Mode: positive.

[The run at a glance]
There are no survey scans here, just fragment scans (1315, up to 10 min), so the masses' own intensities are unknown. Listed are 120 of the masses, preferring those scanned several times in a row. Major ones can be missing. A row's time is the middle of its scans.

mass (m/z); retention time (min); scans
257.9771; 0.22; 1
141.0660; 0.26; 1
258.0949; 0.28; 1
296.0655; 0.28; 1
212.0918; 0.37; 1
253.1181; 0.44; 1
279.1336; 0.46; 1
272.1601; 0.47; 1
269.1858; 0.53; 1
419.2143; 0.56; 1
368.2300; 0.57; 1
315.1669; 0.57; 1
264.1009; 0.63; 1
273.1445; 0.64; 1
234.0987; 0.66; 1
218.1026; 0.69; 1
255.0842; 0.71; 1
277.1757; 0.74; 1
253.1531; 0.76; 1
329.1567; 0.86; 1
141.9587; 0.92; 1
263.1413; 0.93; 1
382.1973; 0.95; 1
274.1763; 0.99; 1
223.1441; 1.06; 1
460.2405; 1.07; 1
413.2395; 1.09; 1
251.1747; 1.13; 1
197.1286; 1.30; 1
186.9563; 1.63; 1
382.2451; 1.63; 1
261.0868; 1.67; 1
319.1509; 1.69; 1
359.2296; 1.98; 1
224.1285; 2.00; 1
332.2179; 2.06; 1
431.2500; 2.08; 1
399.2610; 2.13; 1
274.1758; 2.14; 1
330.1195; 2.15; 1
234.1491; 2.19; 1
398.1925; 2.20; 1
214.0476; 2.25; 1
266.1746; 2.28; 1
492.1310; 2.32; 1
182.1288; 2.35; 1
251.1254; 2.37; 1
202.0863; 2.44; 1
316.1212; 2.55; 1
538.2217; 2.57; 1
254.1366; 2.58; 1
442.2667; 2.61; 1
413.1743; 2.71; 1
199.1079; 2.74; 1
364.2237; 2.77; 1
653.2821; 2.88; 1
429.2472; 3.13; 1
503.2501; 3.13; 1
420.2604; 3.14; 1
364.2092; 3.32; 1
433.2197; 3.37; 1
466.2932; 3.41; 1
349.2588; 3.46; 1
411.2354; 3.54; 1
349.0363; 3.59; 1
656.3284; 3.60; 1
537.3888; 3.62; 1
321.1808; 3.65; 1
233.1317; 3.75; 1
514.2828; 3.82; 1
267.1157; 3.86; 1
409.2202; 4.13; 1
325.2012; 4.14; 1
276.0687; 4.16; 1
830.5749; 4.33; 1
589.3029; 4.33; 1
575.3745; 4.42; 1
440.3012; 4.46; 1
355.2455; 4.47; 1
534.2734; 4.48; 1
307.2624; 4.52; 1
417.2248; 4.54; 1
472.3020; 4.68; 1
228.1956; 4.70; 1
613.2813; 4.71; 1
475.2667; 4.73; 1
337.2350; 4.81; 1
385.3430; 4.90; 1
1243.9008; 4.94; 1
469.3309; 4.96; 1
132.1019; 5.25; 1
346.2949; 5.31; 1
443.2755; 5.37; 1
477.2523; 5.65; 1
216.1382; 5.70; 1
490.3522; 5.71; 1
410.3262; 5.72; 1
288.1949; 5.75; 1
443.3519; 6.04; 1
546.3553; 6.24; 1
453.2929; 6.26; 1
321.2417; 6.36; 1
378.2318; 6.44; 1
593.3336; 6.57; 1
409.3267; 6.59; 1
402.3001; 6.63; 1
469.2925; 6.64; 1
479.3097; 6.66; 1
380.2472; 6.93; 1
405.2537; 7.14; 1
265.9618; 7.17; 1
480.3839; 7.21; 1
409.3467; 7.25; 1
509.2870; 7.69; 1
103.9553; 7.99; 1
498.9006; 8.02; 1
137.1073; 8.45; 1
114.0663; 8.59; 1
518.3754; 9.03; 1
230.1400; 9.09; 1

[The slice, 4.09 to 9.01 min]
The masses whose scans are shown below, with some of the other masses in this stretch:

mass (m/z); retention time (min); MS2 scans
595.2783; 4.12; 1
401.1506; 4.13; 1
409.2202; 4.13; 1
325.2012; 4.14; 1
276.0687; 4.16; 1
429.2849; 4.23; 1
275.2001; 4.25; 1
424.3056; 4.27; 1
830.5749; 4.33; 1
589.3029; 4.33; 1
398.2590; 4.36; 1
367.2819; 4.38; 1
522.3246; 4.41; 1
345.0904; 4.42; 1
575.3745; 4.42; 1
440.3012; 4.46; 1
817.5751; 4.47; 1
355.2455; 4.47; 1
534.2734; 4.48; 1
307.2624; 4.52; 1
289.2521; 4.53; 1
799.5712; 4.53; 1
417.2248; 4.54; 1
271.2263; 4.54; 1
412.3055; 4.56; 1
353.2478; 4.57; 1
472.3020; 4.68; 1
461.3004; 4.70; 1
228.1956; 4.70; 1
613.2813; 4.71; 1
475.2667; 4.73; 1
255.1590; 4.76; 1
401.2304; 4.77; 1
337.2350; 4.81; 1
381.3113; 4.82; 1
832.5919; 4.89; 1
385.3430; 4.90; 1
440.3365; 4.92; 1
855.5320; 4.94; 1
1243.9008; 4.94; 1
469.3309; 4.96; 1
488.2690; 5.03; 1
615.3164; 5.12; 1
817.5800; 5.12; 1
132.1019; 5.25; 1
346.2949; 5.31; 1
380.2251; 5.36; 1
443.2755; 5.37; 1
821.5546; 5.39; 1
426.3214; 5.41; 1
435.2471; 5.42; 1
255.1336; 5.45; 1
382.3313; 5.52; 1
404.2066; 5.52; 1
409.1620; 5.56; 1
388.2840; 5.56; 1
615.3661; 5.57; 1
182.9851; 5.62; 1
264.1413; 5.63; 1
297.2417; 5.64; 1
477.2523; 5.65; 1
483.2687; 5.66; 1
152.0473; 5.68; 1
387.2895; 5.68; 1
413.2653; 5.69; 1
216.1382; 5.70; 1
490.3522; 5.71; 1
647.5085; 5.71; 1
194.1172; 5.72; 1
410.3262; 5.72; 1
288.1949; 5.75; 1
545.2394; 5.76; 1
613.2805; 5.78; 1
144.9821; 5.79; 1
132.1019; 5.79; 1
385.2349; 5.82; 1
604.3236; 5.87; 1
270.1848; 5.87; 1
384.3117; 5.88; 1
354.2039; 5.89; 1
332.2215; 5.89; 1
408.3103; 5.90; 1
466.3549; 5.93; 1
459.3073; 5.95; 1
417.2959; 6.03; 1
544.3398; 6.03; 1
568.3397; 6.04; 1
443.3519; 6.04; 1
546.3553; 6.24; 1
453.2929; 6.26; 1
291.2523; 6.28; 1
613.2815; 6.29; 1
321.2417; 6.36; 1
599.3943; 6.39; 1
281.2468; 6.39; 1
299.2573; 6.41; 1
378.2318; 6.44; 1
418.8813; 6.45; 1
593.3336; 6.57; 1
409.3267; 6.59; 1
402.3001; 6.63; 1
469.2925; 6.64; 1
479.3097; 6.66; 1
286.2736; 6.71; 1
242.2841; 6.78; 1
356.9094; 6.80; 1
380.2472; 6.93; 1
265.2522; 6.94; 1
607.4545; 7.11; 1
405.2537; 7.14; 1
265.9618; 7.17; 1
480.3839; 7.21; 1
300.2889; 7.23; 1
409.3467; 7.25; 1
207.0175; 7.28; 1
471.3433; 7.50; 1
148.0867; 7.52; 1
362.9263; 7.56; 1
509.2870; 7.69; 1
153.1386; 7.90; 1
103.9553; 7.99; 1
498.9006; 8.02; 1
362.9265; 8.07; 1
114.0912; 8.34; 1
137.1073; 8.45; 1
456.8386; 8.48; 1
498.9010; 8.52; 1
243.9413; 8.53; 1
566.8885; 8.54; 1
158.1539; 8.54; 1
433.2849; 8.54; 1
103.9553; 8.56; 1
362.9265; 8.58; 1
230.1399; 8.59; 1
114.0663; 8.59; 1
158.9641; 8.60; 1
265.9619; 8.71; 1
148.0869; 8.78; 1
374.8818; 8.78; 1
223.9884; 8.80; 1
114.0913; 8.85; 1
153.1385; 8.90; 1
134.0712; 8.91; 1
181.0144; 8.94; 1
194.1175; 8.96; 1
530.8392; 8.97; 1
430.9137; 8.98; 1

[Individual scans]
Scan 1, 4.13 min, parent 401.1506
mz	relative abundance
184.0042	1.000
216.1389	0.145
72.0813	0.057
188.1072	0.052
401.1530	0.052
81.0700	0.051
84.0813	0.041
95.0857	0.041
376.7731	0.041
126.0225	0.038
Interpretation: By mass alone: 81.0700 C6H9+, 72.0813 C4H10N+. Formula: undetermined. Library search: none.

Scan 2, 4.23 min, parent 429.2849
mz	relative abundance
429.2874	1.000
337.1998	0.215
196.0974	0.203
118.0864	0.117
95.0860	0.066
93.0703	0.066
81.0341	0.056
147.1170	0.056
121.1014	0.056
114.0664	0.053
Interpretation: By mass alone: 147.1170 C11H15+, 121.1014 C9H13+, 118.0864 C5H12NO2+, 95.0860 C7H11+, 93.0703 C7H9+, 81.0341 C5H5O+. Formula: undetermined. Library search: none.

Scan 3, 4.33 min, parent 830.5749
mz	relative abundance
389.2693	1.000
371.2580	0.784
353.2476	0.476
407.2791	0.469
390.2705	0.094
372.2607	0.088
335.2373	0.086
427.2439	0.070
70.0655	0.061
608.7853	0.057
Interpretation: Ion C48H80NO10+, likely [2M+NH4]+ of C24H38O5; structure open. This ion alone may not settle the call. Confidence 0.85.
Peaks:
- m/z 427.2439 C33H31+
- m/z 407.2791 C24H39O5+
- m/z 389.2693 C24H37O4+
- m/z 371.2580 C24H35O3+
- m/z 353.2476 C24H33O2+
- m/z 335.2373 C24H31O+
- m/z 70.0655 C4H8N+

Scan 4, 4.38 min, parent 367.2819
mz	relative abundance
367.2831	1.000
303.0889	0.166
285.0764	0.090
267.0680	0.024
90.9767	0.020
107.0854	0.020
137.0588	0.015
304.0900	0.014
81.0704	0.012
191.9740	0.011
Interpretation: By mass alone: 107.0854 C8H11+, 81.0704 C6H9+. Formula: undetermined. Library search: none.

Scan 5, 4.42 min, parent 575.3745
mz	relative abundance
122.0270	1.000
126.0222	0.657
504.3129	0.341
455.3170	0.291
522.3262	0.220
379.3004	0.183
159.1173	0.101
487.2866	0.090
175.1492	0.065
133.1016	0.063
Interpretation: Best ion formula, uncertain: C29H55N2O7S+. Confidence 0.54.
Possible structures for C29H51NO7S [M+NH4]+ (probability):
- CC(CCCC(C)C1CCC2C3C(O)CC4CC(O)CCC4(C)C3CC(O)C12C)C(=O)NCCS(=O)(=O)O, p=0.32
- not listed, p=0.68
Peaks:
- m/z 522.3262 C29H48NO5S+ (loss of 2 H2O + NH3)
- m/z 504.3129 C29H46NO4S+
- m/z 487.2866 C24H43N2O6S+ (loss of C5H12O)
- m/z 175.1492 C13H19+
- m/z 159.1173 C12H15+
- m/z 133.1016 C10H13+
- m/z 126.0222 C2H8NO3S+
- m/z 122.0270 C3H8NO2S+

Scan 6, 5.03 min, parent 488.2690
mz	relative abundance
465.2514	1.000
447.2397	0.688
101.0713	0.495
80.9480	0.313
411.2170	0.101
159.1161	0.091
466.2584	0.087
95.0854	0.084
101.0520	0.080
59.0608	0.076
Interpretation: By mass alone: 101.0713 C4H9N2O+, 95.0854 C7H11+, 59.0608 C2H7N2+. Formula: undetermined. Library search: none.

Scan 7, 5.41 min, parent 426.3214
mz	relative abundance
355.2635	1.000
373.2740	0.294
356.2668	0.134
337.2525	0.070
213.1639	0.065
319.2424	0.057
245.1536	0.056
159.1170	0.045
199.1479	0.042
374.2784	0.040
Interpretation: Neutral formula C24H40O5 ([M+NH4]+); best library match cholic acid, SMILES CC(CCC(=O)O)C1CCC2C3C(O)CC4CC(O)CCC4(C)C3CC(O)C12C.
Peaks:
- m/z 373.2740 C24H37O3+ (loss of 2 H2O + NH3)
- m/z 355.2635 C24H35O2+
- m/z 337.2525 C24H33O+
- m/z 213.1639 C16H21+
- m/z 199.1479 C15H19+
- m/z 159.1170 C12H15+

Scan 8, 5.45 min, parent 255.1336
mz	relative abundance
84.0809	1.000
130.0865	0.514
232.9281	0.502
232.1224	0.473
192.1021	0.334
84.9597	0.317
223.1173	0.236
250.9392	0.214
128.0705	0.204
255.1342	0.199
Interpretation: Composition C12H19N2O4+; not identified further.

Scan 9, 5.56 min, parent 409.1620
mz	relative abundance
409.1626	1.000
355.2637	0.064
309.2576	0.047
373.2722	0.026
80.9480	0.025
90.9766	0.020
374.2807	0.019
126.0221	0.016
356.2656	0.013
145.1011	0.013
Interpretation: Composition C22H26NaO6+; not identified further. This ion alone may not settle the call.

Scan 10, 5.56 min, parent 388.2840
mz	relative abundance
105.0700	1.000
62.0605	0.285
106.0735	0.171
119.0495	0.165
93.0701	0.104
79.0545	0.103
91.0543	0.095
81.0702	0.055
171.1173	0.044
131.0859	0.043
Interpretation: A weak lead: NAE 22:6;O, C24H37NO3, [M+H]+. Confidence 0.50.
Peaks:
- m/z 171.1173 C13H15+
- m/z 131.0859 C10H11+
- m/z 119.0495 C8H7O+
- m/z 105.0700 C8H9+
- m/z 93.0701 C7H9+
- m/z 91.0543 C7H7+
- m/z 81.0702 C6H9+
- m/z 79.0545 C6H7+
- m/z 62.0605 C2H8NO+

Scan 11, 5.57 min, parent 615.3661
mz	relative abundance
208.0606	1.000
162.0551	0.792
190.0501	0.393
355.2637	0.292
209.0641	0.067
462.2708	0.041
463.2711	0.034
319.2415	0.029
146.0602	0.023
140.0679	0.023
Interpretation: Best ion formula, uncertain: C34H51N2O8+. Confidence 0.65.
Peaks:
- m/z 355.2637 C24H35O2+
- m/z 208.0606 C10H10NO4+
- m/z 190.0501 C10H8NO3+
- m/z 162.0551 C9H8NO2+

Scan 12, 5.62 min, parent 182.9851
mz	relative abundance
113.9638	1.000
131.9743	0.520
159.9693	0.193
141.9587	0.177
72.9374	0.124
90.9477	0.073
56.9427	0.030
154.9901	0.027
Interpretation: Likely inorganic or metal-containing ion. Confidence 0.80.

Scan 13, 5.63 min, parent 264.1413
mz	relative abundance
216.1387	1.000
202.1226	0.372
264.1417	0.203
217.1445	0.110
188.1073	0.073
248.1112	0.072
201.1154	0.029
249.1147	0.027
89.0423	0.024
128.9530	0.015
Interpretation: Losses from the precursor: CH4S to 216.1387. Formula candidates: C15H22NOS+, score 0.87. Top candidate: [M+H]+ of C15H21NOS. Under C15H22NOS+: peaks explained: 248.1112 C14H18NOS+, 216.1387 C14H18NO+, 202.1226 C13H16NO+, 188.1073 C12H14NO+. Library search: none.

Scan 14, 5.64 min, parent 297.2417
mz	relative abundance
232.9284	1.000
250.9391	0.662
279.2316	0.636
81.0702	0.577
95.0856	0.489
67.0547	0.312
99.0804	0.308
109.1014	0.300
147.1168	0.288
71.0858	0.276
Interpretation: Composition C18H33O3+; not identified further. Confidence 0.97.
Peaks:
- m/z 279.2316 C18H31O2+ (loss of H2O)
- m/z 147.1168 C11H15+
- m/z 109.1014 C8H13+
- m/z 99.0804 C6H11O+
- m/z 95.0856 C7H11+
- m/z 81.0702 C6H9+
- m/z 71.0858 C5H11+
- m/z 67.0547 C5H7+

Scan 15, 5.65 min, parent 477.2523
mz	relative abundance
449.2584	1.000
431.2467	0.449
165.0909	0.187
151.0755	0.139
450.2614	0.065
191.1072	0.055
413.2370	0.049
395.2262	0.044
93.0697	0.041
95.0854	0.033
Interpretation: Losses from the precursor: CO to 449.2584, CH2O2 to 431.2467. Formula candidates: C32H33N2O2+, score 0.45. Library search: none.

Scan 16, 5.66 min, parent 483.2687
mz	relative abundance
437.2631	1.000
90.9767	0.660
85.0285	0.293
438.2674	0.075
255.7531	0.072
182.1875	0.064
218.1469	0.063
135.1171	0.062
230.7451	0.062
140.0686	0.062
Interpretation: Losses from the precursor: CH2O2 to 437.2631. By mass alone: 135.1171 C10H15+, 85.0285 C4H5O2+. Formula: undetermined. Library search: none.

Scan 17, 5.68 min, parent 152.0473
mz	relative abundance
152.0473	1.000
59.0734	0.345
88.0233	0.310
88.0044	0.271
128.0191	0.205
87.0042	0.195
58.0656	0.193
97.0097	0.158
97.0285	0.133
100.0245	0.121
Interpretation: Best ion formula, uncertain: C6H11KNO+. This ion alone may not settle the call.

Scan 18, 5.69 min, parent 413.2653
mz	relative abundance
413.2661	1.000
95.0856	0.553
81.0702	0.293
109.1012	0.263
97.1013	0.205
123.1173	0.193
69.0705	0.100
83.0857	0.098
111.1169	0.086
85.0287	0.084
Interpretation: By mass alone: 123.1173 C9H15+, 111.1169 C8H15+, 109.1012 C8H13+, 97.1013 C7H13+, 95.0856 C7H11+, 85.0287 C4H5O2+, 83.0857 C6H11+, 81.0702 C6H9+, 69.0705 C5H9+. Formula candidates: C21H37N2O6+, score 0.22. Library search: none.

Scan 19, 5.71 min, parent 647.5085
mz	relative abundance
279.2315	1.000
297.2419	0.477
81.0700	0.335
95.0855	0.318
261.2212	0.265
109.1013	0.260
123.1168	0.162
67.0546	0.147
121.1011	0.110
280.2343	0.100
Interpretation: Best ion formula, uncertain: C36H71O9+. This ion alone may not settle the call. Confidence 0.87.
Peaks:
- m/z 297.2419 C18H33O3+
- m/z 279.2315 C18H31O2+
- m/z 261.2212 C18H29O+
- m/z 123.1168 C9H15+
- m/z 121.1011 C9H13+
- m/z 109.1013 C8H13+
- m/z 95.0855 C7H11+
- m/z 81.0700 C6H9+
- m/z 67.0546 C5H7+

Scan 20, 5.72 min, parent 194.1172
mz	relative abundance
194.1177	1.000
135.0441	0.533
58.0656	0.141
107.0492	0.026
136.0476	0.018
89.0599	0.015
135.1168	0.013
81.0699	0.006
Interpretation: Tentatively (4-carboxyphenyl)methyl-trimethylazanium, C[N+](C)(C)Cc1ccc(C(=O)O)cc1 (C11H16NO2, [M]+). Confidence 0.58.
Possible structures for C11H16NO2 [M]+ (probability):
- (4-carboxyphenyl)methyl-trimethylazanium, C[N+](C)(C)Cc1ccc(C(=O)O)cc1, p=0.58
- (3-carboxyphenyl)methyl-trimethylazanium, C[N+](C)(C)Cc1cccc(C(=O)O)c1, p=0.06
- not listed, p=0.36
Peaks:
- m/z 194.1177 C11H16NO2+ precursor
- m/z 135.0441 C8H7O2+ (loss of C3H9N)
- m/z 107.0492 C7H7O+ (loss of C4H9NO)
- m/z 58.0656 C3H8N+

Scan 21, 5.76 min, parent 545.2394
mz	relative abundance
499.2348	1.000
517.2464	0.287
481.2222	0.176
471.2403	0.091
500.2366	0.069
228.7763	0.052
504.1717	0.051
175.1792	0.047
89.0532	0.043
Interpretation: Losses from the precursor: CO to 517.2464, CH2O2 to 499.2348, CH2O2 + H2O to 481.2222. Formula: undetermined. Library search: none.

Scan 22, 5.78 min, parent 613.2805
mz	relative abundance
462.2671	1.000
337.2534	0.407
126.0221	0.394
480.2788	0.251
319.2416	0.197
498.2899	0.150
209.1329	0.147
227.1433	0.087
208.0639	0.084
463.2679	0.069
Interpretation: [M+NH4]+ of C26H45NO10S2; a weak lead is 3-Sulfocholyltaurine, CC(CCC(=O)NCCS(=O)(=O)O)C1CCC2C3C(O)CC4CC(OS(=O)(=O)O)CCC4(C)C3CC(O)C12C or something close to it. Confidence 0.52. Class: Steroids and steroid derivatives.
Possible structures for C26H45NO10S2 [M+NH4]+ (probability):
- 3-Sulfocholyltaurine, CC(CCC(=O)NCCS(=O)(=O)O)C1CCC2C3C(O)CC4CC(OS(=O)(=O)O)CCC4(C)C3CC(O)C12C, p=0.28
- CC(CCC(=O)NCCS(=O)(=O)O)C1CCC2C3C(OS(=O)(=O)O)CC4CC(O)CCC4(C)C3CC(O)C12C, p=0.14
- CC(CCC(=O)NCCS(=O)(=O)O)C1CCC2C3C(O)CC4CC(O)CCC4(C)C3CC(OS(=O)(=O)O)C12C (in silico), p=0.03
- not listed, p=0.55
Peaks:
- m/z 498.2899 C23H48NO6S2+
- m/z 227.1433 C16H19O+
- m/z 208.0639 C7H14NO4S+
- m/z 126.0221 C2H8NO3S+

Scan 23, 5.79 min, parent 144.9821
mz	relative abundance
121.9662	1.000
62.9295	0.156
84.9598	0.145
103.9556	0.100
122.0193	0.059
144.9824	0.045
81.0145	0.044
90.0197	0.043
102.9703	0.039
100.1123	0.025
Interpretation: Likely inorganic or metal-containing ion. Confidence 0.80.

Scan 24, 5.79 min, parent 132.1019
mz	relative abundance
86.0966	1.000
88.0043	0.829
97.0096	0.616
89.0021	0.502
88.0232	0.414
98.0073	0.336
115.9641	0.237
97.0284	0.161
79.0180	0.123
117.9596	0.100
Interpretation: Ion C6H14NO2+, likely [M+H]+ of C6H13NO2; structure open. Much of the strong signal is not assigned to this ion.

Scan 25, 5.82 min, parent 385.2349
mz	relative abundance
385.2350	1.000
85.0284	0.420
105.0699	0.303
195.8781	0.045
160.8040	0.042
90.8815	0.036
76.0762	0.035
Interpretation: Best ion formula, uncertain: C22H34NaO4+. Confidence 0.71.
Possible structures for C22H34O4 [M+Na]+ (probability):
- 1-O-octyl 6-O-(2-phenylethyl) hexanedioate, CCCCCCCCOC(=O)CCCCC(=O)OCCc1ccccc1, p=0.09
- 1-O-heptyl 7-O-(2-phenylethyl) heptanedioate, CCCCCCCOC(=O)CCCCCC(=O)OCCc1ccccc1, p=0.05
- not listed, p=0.86
Peaks:
- m/z 385.2350 C22H34NaO4+ precursor
- m/z 105.0699 C8H9+
- m/z 85.0284 C4H5O2+

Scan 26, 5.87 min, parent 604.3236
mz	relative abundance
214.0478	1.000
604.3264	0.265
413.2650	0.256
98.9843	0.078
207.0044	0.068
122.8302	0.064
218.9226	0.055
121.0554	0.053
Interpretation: Ion C34H47NNaO7+, likely [M+Na]+ of C34H47NO7; structure open. This scan alone may not settle the call. Confidence 0.78.
Possible structures for C34H47NO7 [M+Na]+ (probability):
- CC(CCC(=O)O)C1CCC2C3C(O)CC4CC(OC(=O)CC5C(=O)Nc6ccccc65)CCC4(C)C3CC(O)C12C (in silico), p=0.14
- not listed, p=0.86
Peaks:
- m/z 604.3264 C34H47NNaO7+ precursor
- m/z 413.2650 C24H38NaO4+
- m/z 214.0478 C10H9NNaO3+

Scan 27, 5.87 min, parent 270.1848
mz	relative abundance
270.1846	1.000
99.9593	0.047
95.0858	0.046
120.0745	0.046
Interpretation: Best ion formula, uncertain: C18H24NO+. This ion alone may not settle the call.

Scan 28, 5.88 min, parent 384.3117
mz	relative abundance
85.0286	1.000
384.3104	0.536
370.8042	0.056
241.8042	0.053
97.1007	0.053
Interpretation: Best ion formula, uncertain: C22H42NO4+. Confidence 0.81.
Peaks:
- m/z 384.3104 C22H42NO4+ precursor
- m/z 97.1007 C7H13+
- m/z 85.0286 C4H5O2+

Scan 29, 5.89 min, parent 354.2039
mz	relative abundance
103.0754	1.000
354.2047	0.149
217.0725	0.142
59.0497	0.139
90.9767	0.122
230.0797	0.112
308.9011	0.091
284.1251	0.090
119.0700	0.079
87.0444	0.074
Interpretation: Ion C20H29NNaO3+, likely [M+Na]+ of C20H29NO3; structure open. This ion alone may not settle the call. Confidence 0.77.
Peaks:
- m/z 354.2047 C20H29NNaO3+ precursor
- m/z 284.1251 C15H19NNaO3+ (loss of C5H10)
- m/z 230.0797 C11H13NNaO3+
- m/z 119.0700 C5H11O3+
- m/z 103.0754 C5H11O2+
- m/z 87.0444 C4H7O2+
- m/z 59.0497 C3H7O+

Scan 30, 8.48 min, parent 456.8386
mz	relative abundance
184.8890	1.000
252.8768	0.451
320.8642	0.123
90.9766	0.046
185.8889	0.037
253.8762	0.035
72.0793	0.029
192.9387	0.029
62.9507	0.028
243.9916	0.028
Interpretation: Likely inorganic or metal-containing ion. Confidence 0.80.

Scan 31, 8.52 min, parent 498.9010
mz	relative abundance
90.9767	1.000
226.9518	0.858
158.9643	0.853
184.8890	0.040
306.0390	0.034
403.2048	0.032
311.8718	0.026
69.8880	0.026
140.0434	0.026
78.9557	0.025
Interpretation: Likely salt cluster ion. Confidence 0.96.

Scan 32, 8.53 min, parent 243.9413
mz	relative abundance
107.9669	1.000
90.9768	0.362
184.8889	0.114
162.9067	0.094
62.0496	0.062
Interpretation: Likely inorganic or metal-containing ion. Confidence 0.80.

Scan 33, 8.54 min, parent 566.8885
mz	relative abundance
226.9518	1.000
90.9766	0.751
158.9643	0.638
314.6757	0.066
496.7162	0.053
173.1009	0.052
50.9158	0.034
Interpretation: Likely salt cluster ion. Confidence 0.80.

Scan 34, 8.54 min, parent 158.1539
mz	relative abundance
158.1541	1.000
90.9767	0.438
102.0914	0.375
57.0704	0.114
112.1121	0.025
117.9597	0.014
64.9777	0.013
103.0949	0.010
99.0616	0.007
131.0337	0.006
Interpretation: Ion C9H20NO+, likely [M+H]+ of C9H19NO; structure open. Confidence 0.90.
Peaks:
- m/z 158.1541 C9H20NO+ precursor
- m/z 112.1121 C7H14N+ (loss of C2H6O)
- m/z 102.0914 C5H12NO+ (loss of C4H8)
- m/z 57.0704 C4H9+

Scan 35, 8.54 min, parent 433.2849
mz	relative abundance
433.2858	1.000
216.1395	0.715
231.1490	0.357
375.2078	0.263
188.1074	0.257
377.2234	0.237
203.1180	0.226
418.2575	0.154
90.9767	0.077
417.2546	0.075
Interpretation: [M+H]+ of C28H36N2O2, probably CCOc1ccc2c(c1)C(C)=CC(C)(C)N2c1cc(OCC)cc2c1NC(C)(C)C=C2C. Confidence 0.77.
Possible structures for C28H36N2O2 [M+H]+ (probability):
- CCOc1ccc2c(c1)C(C)=CC(C)(C)N2c1cc(OCC)cc2c1NC(C)(C)C=C2C, p=0.77
- CCOc1ccc2c(c1)C(C)=CC(C)(C)N2c1c(OCC)ccc2c1C(C)=CC(C)(C)N2, p=0.04
- not listed, p=0.19
Peaks:
- m/z 433.2858 C28H37N2O2+ precursor
- m/z 417.2546 C27H33N2O2+ (loss of CH4)
- m/z 377.2234 C24H29N2O2+ (loss of C4H8)
- m/z 375.2078 C24H27N2O2+ (loss of C4H10)
- m/z 231.1490 C14H19N2O+
- m/z 216.1395 C14H18NO+
- m/z 203.1180 C12H15N2O+
- m/z 188.1074 C12H14NO+

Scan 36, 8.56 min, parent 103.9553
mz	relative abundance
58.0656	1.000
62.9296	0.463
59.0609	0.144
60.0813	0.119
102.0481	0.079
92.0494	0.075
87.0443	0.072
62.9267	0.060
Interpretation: Formula: undetermined. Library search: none.

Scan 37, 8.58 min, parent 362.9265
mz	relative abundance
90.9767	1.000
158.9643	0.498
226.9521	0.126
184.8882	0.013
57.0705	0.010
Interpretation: Likely salt cluster ion. Confidence 0.94.

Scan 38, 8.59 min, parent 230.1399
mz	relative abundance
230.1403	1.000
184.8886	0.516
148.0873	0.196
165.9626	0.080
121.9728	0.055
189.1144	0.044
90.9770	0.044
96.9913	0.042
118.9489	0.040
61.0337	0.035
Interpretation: Best ion formula, uncertain: C12H16N5+. This ion alone may not settle the call.

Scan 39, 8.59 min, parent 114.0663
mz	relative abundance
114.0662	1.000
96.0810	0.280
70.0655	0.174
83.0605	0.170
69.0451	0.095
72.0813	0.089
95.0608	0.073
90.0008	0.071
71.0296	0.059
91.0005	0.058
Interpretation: Best ion formula, uncertain: C4H8N3O+.

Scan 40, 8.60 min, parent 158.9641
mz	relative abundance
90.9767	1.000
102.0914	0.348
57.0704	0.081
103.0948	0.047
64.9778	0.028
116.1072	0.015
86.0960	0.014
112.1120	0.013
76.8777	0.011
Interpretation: Likely salt cluster ion. Confidence 0.80.

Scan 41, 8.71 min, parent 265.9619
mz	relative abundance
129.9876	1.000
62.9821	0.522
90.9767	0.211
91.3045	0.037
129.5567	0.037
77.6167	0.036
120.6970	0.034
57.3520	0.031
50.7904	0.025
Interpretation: Likely inorganic or metal-containing ion. Confidence 0.80.

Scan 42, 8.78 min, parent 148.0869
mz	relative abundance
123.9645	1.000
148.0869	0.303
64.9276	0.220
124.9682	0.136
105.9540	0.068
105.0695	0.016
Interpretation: Composition C8H10N3+; not identified further. This ion alone may not settle the call. Much of the strong signal is not assigned to this ion.

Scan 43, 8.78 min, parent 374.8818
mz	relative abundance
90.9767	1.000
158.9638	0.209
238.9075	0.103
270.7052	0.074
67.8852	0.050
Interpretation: Likely inorganic or metal-containing ion. Confidence 0.80.

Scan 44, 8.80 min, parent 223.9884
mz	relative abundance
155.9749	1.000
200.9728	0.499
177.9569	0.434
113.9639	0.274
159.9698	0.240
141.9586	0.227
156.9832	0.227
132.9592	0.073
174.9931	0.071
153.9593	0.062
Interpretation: Likely inorganic or metal-containing ion. Confidence 0.80.

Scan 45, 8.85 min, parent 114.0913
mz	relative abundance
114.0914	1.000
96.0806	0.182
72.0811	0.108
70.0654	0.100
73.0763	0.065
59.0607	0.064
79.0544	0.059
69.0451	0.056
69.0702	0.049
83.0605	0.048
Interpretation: Ion C6H12NO+, likely [M+H]+ of C6H11NO; structure open. Confidence 0.76.
Possible structures for C6H11NO [M+H]+ (probability):
- Caprolactam, OC1=NCCCCC1, p=0.25
- 3-iminohexan-2-one, CCCC(=N)C(C)=O, p=0.06
- not listed, p=0.69
Peaks:
- m/z 114.0914 C6H12NO+ precursor
- m/z 96.0806 C6H10N+ (loss of H2O)
- m/z 79.0544 C6H7+ (loss of H2O + NH3)
- m/z 72.0811 C4H10N+ (loss of C2H2O)
- m/z 70.0654 C4H8N+ (loss of C2H4O)
- m/z 69.0702 C5H9+ (loss of CH3NO)

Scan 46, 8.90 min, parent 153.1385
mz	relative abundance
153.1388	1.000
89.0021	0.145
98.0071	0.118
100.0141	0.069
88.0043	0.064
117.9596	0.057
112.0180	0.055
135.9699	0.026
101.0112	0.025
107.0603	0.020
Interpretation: Best ion formula, uncertain: C9H17N2+. This scan alone may not settle the call.

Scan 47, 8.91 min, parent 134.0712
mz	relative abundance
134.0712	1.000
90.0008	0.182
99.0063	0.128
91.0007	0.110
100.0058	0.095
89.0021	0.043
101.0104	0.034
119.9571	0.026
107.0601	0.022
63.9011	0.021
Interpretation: Best ion formula, uncertain: C7H8N3+. This scan alone may not settle the call.

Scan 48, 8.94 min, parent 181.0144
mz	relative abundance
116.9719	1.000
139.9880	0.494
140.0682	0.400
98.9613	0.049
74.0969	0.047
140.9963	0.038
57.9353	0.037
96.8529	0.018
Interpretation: Likely inorganic or metal-containing ion. Confidence 0.80.

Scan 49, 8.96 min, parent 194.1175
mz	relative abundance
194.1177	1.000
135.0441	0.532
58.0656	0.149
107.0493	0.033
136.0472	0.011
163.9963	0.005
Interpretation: Tentatively (4-carboxyphenyl)methyl-trimethylazanium, C[N+](C)(C)Cc1ccc(C(=O)O)cc1 (C11H16NO2, [M]+). Confidence 0.58.
Possible structures for C11H16NO2 [M]+ (probability):
- (4-carboxyphenyl)methyl-trimethylazanium, C[N+](C)(C)Cc1ccc(C(=O)O)cc1, p=0.58
- (3-carboxyphenyl)methyl-trimethylazanium, C[N+](C)(C)Cc1cccc(C(=O)O)c1, p=0.06
- not listed, p=0.36
Peaks:
- m/z 194.1177 C11H16NO2+ precursor
- m/z 135.0441 C8H7O2+ (loss of C3H9N)
- m/z 107.0493 C7H7O+ (loss of C4H9NO)
- m/z 58.0656 C3H8N+

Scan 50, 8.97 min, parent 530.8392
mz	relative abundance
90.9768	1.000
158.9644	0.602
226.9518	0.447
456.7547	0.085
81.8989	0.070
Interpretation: Reads as salt cluster ion (C5H9O12Cl2Na7K+). Confidence 0.85.

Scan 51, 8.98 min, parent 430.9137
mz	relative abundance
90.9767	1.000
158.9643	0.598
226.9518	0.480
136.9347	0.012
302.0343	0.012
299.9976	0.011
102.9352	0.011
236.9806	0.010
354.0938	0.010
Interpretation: Likely salt cluster ion. Confidence 0.84.

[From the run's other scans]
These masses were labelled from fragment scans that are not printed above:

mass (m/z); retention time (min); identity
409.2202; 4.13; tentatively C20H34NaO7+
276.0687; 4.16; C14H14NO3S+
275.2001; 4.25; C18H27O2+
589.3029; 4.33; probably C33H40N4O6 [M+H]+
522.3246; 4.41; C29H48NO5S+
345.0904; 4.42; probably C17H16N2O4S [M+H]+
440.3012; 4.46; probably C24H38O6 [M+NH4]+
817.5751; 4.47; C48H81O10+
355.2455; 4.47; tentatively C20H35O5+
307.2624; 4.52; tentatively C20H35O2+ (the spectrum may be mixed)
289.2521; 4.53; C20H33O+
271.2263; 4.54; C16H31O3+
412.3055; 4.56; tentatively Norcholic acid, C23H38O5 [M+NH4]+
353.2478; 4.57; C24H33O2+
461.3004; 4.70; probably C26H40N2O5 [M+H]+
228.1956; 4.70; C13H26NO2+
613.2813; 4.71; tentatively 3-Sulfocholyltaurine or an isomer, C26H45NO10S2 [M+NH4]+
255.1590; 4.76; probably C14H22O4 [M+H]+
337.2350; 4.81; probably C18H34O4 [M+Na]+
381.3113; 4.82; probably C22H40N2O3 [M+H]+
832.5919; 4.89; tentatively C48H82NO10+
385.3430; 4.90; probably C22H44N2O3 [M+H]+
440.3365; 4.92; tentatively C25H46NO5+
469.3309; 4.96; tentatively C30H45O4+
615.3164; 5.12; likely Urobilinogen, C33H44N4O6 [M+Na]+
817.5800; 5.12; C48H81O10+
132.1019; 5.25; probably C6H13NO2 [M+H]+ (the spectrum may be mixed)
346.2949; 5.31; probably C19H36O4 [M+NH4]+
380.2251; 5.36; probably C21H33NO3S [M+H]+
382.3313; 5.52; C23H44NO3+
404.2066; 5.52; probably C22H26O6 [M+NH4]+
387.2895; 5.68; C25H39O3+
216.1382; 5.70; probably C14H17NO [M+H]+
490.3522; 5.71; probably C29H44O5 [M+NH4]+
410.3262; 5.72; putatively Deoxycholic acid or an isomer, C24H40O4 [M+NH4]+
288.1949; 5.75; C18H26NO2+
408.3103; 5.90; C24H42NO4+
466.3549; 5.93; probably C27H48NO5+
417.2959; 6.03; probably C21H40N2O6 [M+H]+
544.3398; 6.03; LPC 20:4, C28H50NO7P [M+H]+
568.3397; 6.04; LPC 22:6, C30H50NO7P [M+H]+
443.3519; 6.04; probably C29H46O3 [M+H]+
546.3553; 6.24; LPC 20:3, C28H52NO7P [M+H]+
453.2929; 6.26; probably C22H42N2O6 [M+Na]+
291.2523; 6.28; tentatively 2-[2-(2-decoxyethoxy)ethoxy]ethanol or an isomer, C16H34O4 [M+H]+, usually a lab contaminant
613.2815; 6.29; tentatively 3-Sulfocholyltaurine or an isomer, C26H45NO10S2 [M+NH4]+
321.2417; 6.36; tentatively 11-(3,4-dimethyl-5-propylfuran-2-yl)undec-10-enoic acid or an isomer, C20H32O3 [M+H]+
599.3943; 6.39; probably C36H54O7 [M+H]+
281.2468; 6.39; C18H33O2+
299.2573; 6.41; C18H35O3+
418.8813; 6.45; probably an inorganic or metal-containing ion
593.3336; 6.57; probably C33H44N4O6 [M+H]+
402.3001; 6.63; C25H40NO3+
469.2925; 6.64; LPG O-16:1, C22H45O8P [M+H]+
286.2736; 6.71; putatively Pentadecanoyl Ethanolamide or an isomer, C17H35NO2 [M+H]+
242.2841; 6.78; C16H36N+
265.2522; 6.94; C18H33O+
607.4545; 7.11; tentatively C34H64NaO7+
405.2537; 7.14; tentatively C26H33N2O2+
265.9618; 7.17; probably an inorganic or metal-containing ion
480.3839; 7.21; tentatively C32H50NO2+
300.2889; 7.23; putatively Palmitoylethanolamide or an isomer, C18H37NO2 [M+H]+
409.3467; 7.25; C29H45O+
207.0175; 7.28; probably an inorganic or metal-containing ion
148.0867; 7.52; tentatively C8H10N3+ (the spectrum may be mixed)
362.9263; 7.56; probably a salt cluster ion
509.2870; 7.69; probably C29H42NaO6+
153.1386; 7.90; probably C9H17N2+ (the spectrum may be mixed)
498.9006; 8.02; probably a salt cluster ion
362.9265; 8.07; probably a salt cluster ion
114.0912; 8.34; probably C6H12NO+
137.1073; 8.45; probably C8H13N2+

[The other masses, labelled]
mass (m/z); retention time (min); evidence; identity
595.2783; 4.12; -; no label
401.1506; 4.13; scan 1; no label
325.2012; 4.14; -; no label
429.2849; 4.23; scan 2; no label
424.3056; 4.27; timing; probably [M+NH4]+ of the molecule that gives 830.5749 (C24H38O5)
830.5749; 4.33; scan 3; probably C24H38O5 [2M+NH4]+
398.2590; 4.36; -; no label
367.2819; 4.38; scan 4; no label
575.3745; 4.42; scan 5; tentatively C29H55N2O7S+
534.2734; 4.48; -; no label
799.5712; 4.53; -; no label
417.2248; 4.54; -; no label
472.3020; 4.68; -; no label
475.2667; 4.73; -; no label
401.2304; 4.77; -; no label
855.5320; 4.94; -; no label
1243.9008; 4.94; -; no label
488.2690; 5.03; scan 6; no label
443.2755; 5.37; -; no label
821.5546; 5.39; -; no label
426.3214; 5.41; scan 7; putatively cholic acid, C24H40O5 [M+NH4]+
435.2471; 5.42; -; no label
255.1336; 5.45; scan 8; probably C12H19N2O4+
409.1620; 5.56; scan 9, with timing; probably [M+Na]+ of the molecule that gives 404.2066 (C22H26O6)
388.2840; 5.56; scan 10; tentatively NAE 22:6;O, C24H37NO3 [M+H]+
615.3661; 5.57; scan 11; tentatively C34H51N2O8+
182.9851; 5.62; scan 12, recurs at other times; probably an inorganic or metal-containing ion (perhaps background, or a peak's tail)
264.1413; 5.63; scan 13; no label
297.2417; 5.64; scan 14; C18H33O3+
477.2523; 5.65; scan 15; no label
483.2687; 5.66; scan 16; no label
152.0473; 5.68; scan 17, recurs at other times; tentatively C6H11KNO+ (perhaps background, or a peak's tail)
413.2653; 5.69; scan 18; no label
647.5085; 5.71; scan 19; tentatively C36H71O9+
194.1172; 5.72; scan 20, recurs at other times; tentatively (4-carboxyphenyl)methyl-trimethylazanium, C11H16NO2 [M]+, usually a lab contaminant (perhaps background, or a peak's tail)
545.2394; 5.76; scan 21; no label
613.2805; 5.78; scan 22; tentatively 3-Sulfocholyltaurine or an isomer, C26H45NO10S2 [M+NH4]+
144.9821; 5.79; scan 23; probably an inorganic or metal-containing ion
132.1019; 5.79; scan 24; probably C6H13NO2 [M+H]+ (the spectrum may be mixed)
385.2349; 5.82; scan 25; tentatively C22H34NaO4+
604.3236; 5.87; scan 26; probably C34H47NO7 [M+Na]+
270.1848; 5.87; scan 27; tentatively C18H24NO+
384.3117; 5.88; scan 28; tentatively C22H42NO4+
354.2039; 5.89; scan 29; probably C20H29NO3 [M+Na]+
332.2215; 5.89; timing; probably [M+H]+ of the molecule that gives 354.2039 (C20H29NO3)
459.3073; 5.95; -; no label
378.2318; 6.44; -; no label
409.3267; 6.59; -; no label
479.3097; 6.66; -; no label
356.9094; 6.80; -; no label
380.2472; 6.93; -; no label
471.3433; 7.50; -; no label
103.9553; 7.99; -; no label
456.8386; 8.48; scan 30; probably an inorganic or metal-containing ion
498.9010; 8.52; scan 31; probably a salt cluster ion
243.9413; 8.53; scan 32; probably an inorganic or metal-containing ion
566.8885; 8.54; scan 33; probably a salt cluster ion
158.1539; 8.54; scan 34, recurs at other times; probably C9H19NO [M+H]+ (perhaps background, or a peak's tail)
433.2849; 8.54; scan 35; likely CCOc1ccc2c(c1)C(C)=CC(C)(C)N2c1cc(OCC)cc2c1NC(C)(C)C=C2C, C28H36N2O2 [M+H]+, usually a lab contaminant
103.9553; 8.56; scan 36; no label
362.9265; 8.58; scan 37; probably a salt cluster ion
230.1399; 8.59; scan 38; tentatively C12H16N5+
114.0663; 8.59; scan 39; tentatively C4H8N3O+
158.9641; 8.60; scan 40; probably a salt cluster ion
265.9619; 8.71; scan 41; probably an inorganic or metal-containing ion
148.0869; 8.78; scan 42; probably C8H10N3+ (the spectrum may be mixed)
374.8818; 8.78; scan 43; probably an inorganic or metal-containing ion
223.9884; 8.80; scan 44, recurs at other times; probably an inorganic or metal-containing ion (perhaps background, or a peak's tail)
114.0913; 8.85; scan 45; probably C6H11NO [M+H]+
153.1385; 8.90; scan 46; tentatively C9H17N2+
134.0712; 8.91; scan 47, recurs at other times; tentatively C7H8N3+ (perhaps background, or a peak's tail)
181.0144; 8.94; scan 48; probably an inorganic or metal-containing ion
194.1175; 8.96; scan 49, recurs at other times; tentatively (4-carboxyphenyl)methyl-trimethylazanium, C11H16NO2 [M]+, usually a lab contaminant (perhaps background, or a peak's tail)
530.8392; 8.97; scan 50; probably a salt cluster ion
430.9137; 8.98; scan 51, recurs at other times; probably a salt cluster ion (perhaps background, or a peak's tail)

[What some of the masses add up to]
- At 4.33 min, 2 masses probably come from one molecule, C24H38O5: 830.5749 [2M+NH4]+ and 424.3056 [M+NH4]+.
- At 5.52 min, 2 masses probably come from one molecule, C22H26O6: 404.2066 [M+NH4]+ and 409.1620 [M+Na]+.
- At 5.89 min, 2 masses probably come from one molecule, C20H29NO3: 354.2039 [M+Na]+ and 332.2215 [M+H]+.